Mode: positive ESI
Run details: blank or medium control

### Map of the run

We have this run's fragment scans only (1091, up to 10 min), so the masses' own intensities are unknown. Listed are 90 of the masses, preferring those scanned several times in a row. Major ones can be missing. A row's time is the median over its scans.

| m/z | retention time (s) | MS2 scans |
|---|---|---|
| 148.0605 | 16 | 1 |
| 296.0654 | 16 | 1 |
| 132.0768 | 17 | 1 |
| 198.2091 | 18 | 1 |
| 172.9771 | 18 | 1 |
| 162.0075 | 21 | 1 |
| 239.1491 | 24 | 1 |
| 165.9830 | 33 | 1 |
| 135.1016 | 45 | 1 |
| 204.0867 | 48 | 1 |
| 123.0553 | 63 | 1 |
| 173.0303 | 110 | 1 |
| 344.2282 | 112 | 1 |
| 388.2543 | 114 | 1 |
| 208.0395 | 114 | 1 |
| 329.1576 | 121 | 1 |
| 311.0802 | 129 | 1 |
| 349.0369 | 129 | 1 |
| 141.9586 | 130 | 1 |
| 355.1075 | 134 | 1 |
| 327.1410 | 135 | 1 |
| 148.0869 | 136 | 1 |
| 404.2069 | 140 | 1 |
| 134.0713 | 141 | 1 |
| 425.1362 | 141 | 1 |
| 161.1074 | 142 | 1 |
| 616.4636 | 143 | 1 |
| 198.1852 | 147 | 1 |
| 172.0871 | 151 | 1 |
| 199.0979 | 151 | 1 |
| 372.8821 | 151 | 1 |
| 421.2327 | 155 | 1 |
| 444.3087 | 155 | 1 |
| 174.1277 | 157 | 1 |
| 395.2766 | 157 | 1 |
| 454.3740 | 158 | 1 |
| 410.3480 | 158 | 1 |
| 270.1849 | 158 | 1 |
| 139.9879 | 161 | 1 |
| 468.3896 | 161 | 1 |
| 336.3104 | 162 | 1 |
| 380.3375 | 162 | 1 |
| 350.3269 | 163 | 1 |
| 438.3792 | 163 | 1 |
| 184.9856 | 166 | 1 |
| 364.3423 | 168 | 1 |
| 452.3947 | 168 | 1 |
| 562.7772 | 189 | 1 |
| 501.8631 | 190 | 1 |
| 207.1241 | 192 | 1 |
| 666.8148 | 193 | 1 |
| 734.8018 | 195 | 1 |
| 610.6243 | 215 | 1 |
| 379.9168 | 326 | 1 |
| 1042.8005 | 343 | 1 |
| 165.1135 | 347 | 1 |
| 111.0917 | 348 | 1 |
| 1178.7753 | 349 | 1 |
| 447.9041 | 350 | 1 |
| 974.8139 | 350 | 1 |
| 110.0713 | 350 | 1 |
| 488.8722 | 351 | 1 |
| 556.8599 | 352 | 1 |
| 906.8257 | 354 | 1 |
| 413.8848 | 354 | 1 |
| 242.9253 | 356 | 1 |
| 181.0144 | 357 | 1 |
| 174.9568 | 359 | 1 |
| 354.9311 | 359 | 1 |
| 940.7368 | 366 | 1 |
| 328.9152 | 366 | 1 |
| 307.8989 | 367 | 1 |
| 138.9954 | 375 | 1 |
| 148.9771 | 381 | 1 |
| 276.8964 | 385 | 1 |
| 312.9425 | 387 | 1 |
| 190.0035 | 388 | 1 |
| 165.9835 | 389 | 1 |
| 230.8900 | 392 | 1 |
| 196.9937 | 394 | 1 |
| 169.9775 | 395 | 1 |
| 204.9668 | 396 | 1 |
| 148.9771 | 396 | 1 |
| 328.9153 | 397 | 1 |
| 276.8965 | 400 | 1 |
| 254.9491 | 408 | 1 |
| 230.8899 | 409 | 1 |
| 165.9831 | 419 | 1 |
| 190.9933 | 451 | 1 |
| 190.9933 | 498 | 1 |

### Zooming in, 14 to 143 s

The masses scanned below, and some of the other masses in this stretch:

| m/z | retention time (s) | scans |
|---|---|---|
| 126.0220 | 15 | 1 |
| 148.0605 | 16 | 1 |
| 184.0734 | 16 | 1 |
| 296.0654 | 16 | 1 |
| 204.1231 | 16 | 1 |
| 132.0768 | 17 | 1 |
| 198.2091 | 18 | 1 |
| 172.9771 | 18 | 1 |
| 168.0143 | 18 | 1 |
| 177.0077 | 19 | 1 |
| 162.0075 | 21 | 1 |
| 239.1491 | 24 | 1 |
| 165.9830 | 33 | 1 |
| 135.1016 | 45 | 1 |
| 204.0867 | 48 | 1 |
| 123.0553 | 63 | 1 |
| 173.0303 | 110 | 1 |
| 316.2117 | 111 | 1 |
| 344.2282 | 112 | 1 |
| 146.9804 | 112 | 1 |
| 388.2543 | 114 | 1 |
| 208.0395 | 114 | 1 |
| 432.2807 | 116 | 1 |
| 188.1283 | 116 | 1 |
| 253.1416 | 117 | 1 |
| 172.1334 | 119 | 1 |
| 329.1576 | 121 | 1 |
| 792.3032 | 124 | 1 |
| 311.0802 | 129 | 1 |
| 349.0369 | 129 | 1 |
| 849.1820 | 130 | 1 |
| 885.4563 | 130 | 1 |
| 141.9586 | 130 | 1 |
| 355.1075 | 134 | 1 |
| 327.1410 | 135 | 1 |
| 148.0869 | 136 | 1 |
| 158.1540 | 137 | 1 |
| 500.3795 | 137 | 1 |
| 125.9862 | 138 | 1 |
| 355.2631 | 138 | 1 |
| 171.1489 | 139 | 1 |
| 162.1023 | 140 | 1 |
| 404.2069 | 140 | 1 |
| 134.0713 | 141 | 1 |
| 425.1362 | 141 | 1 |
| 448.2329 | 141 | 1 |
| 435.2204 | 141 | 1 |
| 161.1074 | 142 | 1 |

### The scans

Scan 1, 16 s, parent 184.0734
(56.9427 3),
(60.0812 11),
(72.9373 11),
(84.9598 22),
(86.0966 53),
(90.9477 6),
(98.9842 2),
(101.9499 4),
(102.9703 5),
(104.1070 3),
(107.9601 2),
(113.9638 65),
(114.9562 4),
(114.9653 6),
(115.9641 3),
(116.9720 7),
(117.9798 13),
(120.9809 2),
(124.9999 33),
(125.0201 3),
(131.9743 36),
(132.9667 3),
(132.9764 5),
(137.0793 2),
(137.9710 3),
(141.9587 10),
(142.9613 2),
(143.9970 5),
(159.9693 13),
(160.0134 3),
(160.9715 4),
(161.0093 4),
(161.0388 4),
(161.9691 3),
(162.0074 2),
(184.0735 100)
The ion is C5H15NO4P+.

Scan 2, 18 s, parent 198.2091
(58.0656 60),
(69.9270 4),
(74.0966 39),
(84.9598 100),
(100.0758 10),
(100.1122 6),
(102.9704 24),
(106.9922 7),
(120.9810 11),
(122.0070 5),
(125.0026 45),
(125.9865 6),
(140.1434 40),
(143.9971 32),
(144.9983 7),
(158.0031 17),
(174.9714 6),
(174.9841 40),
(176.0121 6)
Not annotated.

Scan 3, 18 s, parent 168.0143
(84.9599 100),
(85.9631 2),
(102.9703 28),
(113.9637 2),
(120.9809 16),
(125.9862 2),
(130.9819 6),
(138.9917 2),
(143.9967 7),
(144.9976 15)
Likely inorganic or metal-containing ion.

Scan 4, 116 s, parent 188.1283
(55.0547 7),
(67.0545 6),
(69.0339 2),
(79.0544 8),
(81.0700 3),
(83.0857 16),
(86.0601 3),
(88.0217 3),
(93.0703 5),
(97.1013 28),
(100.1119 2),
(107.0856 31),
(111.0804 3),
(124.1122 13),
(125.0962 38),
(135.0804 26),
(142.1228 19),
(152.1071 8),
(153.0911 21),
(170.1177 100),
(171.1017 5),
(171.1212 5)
Tentatively 9-amino-9-oxononanoic acid, NC(=O)CCCCCCCC(=O)O (C9H17NO3, [M+H]+).
Ranked candidates for C9H17NO3 [M+H]+:
9-amino-9-oxononanoic acid, NC(=O)CCCCCCCC(=O)O: 0.53
8-amino-7-oxononanoic acid, CC(N)C(=O)CCCCCC(=O)O: 0.07
8-amino-2-methyl-8-oxooctanoic acid, CC(CCCCCC(N)=O)C(=O)O: 0.05
not listed: 0.35
Peak formulas, by exact mass:
55.0547 = C4H7+ (loss of C5H11NO3)
67.0545 = C5H7+ (loss of C4H11NO3)
79.0544 = C6H7+
83.0857 = C6H11+ (loss of C3H7NO3)
93.0703 = C7H9+
97.1013 = C7H13+ (loss of C2H5NO3)
107.0856 = C8H11+
124.1122 = C8H14N+ (loss of CH2O2 + H2O)
125.0962 = C8H13O+ (loss of CH5NO2)
135.0804 = C9H11O+ (loss of 2 H2O + NH3)
142.1228 = C8H16NO+ (loss of CH2O2)
152.1071 = C9H14NO+ (loss of 2 H2O)
153.0911 = C9H13O2+ (loss of H2O + NH3)
170.1177 = C9H16NO2+ (loss of H2O)
171.1017 = C9H15O3+ (loss of NH3)

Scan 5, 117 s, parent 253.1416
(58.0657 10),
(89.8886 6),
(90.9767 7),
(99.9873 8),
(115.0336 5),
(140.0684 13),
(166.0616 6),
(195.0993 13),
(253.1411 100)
Tentative composition C12H22NaO4+. A better scan would help confirm this.

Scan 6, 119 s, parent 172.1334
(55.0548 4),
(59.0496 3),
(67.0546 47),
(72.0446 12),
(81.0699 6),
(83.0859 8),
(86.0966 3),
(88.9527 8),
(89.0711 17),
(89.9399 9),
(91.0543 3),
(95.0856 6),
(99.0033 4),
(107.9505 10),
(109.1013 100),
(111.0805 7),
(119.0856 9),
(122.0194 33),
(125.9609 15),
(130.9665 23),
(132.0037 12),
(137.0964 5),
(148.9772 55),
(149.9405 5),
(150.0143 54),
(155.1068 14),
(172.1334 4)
Mass differences fit NH3 to 155.1068.

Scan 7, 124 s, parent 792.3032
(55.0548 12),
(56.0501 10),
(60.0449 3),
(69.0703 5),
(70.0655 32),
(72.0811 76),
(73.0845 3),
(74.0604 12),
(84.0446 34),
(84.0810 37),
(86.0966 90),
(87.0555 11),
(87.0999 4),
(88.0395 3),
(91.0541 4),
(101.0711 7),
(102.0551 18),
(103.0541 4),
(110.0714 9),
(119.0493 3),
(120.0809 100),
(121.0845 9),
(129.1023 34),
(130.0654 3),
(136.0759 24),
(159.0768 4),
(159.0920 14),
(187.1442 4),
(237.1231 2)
No confident match or formula.

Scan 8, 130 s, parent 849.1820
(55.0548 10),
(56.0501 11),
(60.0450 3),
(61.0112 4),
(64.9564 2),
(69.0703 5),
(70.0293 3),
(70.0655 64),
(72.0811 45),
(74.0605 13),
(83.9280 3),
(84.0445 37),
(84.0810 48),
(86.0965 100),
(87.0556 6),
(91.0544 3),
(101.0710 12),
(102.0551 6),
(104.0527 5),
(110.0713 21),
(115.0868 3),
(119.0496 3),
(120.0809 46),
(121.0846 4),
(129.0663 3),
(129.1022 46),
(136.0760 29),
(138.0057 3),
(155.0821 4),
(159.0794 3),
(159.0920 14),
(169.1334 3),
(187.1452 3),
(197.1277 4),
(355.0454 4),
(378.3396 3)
No confident match or formula.

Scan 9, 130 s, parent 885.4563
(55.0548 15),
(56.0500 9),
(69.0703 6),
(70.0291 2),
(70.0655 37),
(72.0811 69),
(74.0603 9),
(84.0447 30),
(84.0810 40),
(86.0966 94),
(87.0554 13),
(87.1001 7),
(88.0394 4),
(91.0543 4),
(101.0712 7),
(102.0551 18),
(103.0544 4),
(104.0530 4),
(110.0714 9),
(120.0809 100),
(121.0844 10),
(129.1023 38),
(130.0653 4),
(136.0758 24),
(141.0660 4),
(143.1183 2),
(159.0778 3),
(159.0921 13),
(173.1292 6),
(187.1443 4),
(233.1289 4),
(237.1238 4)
Unassigned.

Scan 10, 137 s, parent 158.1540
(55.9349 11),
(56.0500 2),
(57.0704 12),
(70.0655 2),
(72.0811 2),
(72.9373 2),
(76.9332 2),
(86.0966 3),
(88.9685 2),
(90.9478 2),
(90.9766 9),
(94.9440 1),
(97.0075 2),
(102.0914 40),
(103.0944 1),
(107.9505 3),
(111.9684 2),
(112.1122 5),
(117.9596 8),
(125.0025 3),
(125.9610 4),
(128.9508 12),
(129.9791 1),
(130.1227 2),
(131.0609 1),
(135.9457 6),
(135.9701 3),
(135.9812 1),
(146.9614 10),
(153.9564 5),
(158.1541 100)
C9H20NO+; most likely C9H19NO as [M+H]+. No structure assigned.

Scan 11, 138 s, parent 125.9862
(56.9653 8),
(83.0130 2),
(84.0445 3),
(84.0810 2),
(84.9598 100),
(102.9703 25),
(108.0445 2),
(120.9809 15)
Likely calcium adduct ion: CaC3H4NO2+.

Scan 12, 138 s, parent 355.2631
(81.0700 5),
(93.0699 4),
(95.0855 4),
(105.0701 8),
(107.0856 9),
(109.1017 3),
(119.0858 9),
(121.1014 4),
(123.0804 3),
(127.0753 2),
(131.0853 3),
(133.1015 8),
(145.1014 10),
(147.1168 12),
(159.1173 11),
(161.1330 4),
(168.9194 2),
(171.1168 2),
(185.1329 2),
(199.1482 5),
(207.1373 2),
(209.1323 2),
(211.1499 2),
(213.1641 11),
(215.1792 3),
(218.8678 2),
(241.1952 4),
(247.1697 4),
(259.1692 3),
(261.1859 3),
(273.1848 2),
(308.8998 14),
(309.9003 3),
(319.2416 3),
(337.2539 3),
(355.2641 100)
The ion is C24H35O2+. Class: Steroids and steroid derivatives.
Peak formulas, by exact mass:
81.0700 = C6H9+
93.0699 = C7H9+
95.0855 = C7H11+
105.0701 = C8H9+
107.0856 = C8H11+
109.1017 = C8H13+
119.0858 = C9H11+
121.1014 = C9H13+
123.0804 = C8H11O+
127.0753 = C7H11O2+
131.0853 = C10H11+
133.1015 = C10H13+
145.1014 = C11H13+
147.1168 = C11H15+
159.1173 = C12H15+ (loss of C12H20O2)
161.1330 = C12H17+ (loss of C12H18O2)
171.1168 = C13H15+ (loss of C11H20O2)
185.1329 = C14H17+ (loss of C10H18O2)
199.1482 = C15H19+ (loss of C9H16O2)
207.1373 = C13H19O2+ (loss of C11H16)
209.1323 = C16H17+ (loss of C8H18O2)
213.1641 = C16H21+ (loss of C8H14O2)
215.1792 = C16H23+ (loss of C8H12O2)
241.1952 = C18H25+ (loss of C6H10O2)
247.1697 = C16H23O2+ (loss of C8H12)
259.1692 = C17H23O2+ (loss of C7H12)
261.1859 = C17H25O2+ (loss of C7H10)
273.1848 = C18H25O2+ (loss of C6H10)
319.2416 = C24H31+ (loss of 2 H2O)
337.2539 = C24H33O+ (loss of H2O)
355.2641 = precursor

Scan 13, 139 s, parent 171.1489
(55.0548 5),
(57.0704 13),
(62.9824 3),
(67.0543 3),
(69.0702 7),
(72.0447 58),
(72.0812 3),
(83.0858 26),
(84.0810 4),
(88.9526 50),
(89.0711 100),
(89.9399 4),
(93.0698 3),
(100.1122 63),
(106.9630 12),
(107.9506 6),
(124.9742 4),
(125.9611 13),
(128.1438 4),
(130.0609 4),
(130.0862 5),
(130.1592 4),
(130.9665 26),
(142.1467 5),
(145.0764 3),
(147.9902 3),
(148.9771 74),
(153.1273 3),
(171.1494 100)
C9H19N2O+; most likely C9H18N2O as [M+H]+. No structure assigned.
Ranked candidates for C9H18N2O [M+H]+:
3-Cyclohexyl-1,1-dimethylurea, CN(C)C(=O)NC1CCCCC1: 0.32
1-Cyclohexyl-3-ethylurea, CCNC(=O)NC1CCCCC1: 0.04
not listed: 0.64
Peak formulas, by exact mass:
55.0548 = C4H7+ (loss of C5H12N2O)
57.0704 = C4H9+ (loss of C5H10N2O)
69.0702 = C5H9+ (loss of C4H10N2O)
72.0447 = C3H6NO+ (loss of C6H13N)
83.0858 = C6H11+ (loss of C3H8N2O)
89.0711 = C3H9N2O+ (loss of C6H10)
100.1122 = C6H14N+ (loss of C3H5NO)
171.1494 = precursor

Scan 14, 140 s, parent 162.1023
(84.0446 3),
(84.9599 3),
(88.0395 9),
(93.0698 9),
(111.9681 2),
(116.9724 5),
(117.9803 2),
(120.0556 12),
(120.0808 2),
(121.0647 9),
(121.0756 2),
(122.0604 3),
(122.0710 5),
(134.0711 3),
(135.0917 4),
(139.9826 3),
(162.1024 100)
C9H12N3+; most likely C9H11N3 as [M+H]+. No structure assigned.
Peak formulas, by exact mass:
93.0698 = C7H9+ (loss of C2H3N3)
120.0556 = C6H6N3+ (loss of C3H6)
120.0808 = C8H10N+ (loss of CH2N2)
121.0756 = C7H9N2+ (loss of C2H3N)
122.0710 = C6H8N3+ (loss of C3H4)
134.0711 = C7H8N3+ (loss of C2H4)
135.0917 = C8H11N2+ (loss of HCN)
162.1024 = precursor

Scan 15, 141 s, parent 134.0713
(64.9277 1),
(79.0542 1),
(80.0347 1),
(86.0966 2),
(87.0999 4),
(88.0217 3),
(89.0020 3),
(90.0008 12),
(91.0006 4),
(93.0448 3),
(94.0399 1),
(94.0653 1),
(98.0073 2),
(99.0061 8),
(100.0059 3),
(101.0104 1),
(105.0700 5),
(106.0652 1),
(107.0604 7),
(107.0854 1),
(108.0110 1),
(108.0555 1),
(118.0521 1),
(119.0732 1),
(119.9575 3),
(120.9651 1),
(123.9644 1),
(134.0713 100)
C7H8N3+; most likely C7H7N3 as [M+H]+. No structure assigned.

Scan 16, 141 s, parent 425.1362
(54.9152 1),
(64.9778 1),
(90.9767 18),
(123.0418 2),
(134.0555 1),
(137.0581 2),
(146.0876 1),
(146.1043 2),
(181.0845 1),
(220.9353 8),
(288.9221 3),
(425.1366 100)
The ion is C22H26KO6+. Another ion of the same compound would help confirm this.

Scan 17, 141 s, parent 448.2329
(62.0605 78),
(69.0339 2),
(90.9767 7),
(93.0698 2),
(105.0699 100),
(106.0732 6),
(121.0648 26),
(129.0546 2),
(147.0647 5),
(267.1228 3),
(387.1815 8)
No annotation.

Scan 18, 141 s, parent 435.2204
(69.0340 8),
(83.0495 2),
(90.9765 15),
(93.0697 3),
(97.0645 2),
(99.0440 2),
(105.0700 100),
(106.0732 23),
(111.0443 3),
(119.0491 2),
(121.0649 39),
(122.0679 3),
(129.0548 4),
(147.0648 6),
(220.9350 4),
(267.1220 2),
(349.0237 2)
Not annotated.

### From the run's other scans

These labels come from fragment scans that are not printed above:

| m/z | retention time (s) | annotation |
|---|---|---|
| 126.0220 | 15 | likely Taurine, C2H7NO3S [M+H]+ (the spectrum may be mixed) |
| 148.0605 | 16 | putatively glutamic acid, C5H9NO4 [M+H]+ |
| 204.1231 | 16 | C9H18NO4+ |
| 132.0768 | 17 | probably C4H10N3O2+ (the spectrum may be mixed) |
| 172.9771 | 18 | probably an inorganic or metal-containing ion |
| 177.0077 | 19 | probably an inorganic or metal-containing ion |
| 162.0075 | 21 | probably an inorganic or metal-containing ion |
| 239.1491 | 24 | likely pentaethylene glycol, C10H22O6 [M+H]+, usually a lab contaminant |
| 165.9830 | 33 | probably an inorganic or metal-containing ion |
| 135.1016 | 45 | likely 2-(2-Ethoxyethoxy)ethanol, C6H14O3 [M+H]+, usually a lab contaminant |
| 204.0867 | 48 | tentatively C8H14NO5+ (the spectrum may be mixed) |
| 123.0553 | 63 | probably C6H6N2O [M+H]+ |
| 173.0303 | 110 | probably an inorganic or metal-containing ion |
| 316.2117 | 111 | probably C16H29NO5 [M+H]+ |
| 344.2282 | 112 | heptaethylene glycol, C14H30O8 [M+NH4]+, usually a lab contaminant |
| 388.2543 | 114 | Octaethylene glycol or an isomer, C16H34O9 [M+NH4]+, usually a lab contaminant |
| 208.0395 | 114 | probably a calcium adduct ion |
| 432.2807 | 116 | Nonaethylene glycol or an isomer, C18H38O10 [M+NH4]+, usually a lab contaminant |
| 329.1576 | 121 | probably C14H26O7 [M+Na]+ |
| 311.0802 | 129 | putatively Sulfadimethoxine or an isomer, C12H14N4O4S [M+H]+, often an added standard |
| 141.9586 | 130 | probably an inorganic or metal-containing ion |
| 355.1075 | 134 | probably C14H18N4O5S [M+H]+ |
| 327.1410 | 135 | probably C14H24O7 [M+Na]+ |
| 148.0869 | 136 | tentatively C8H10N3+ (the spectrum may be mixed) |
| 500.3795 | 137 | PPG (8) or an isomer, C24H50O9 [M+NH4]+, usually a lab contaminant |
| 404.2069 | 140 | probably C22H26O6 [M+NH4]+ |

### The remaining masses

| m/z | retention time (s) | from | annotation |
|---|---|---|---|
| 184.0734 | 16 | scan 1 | probably C5H15NO4P+ |
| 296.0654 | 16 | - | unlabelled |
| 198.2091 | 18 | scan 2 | unlabelled |
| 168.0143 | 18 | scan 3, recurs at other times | probably an inorganic or metal-containing ion (perhaps background, or a peak's tail) |
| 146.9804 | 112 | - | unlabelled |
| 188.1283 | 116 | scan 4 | tentatively 9-amino-9-oxononanoic acid, C9H17NO3 [M+H]+ |
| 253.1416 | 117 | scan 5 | tentatively C12H22NaO4+ |
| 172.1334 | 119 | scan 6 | unlabelled |
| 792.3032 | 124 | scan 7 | unlabelled |
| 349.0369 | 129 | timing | probably [M+K]+ of the molecule that gives 311.0802 (putatively Sulfadimethoxine or an isomer), often an added standard |
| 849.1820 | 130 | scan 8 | unlabelled |
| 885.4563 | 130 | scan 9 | unlabelled |
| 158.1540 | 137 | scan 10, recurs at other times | probably C9H19NO [M+H]+ (perhaps background, or a peak's tail) |
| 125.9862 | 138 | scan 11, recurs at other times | probably a calcium adduct ion (perhaps background, or a peak's tail) |
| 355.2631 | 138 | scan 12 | C24H35O2+ |
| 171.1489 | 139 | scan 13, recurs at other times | probably C9H18N2O [M+H]+ (perhaps background, or a peak's tail) |
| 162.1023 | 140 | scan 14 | probably C9H11N3 [M+H]+ |
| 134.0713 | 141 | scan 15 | probably C7H7N3 [M+H]+ |
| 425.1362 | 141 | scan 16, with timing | probably [M+K]+ of the molecule that gives 404.2069 (C22H26O6) |
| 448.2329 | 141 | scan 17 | unlabelled |
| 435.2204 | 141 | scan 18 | unlabelled |
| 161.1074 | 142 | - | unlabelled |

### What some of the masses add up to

- At 129 s, 2 masses probably come from one molecule, putatively Sulfadimethoxine or an isomer (C12H14N4O4S), often an added standard: 311.0802 [M+H]+ and 349.0369 [M+K]+.
- At 140 s, 2 masses probably come from one molecule, C22H26O6: 404.2069 [M+NH4]+ and 425.1362 [M+K]+.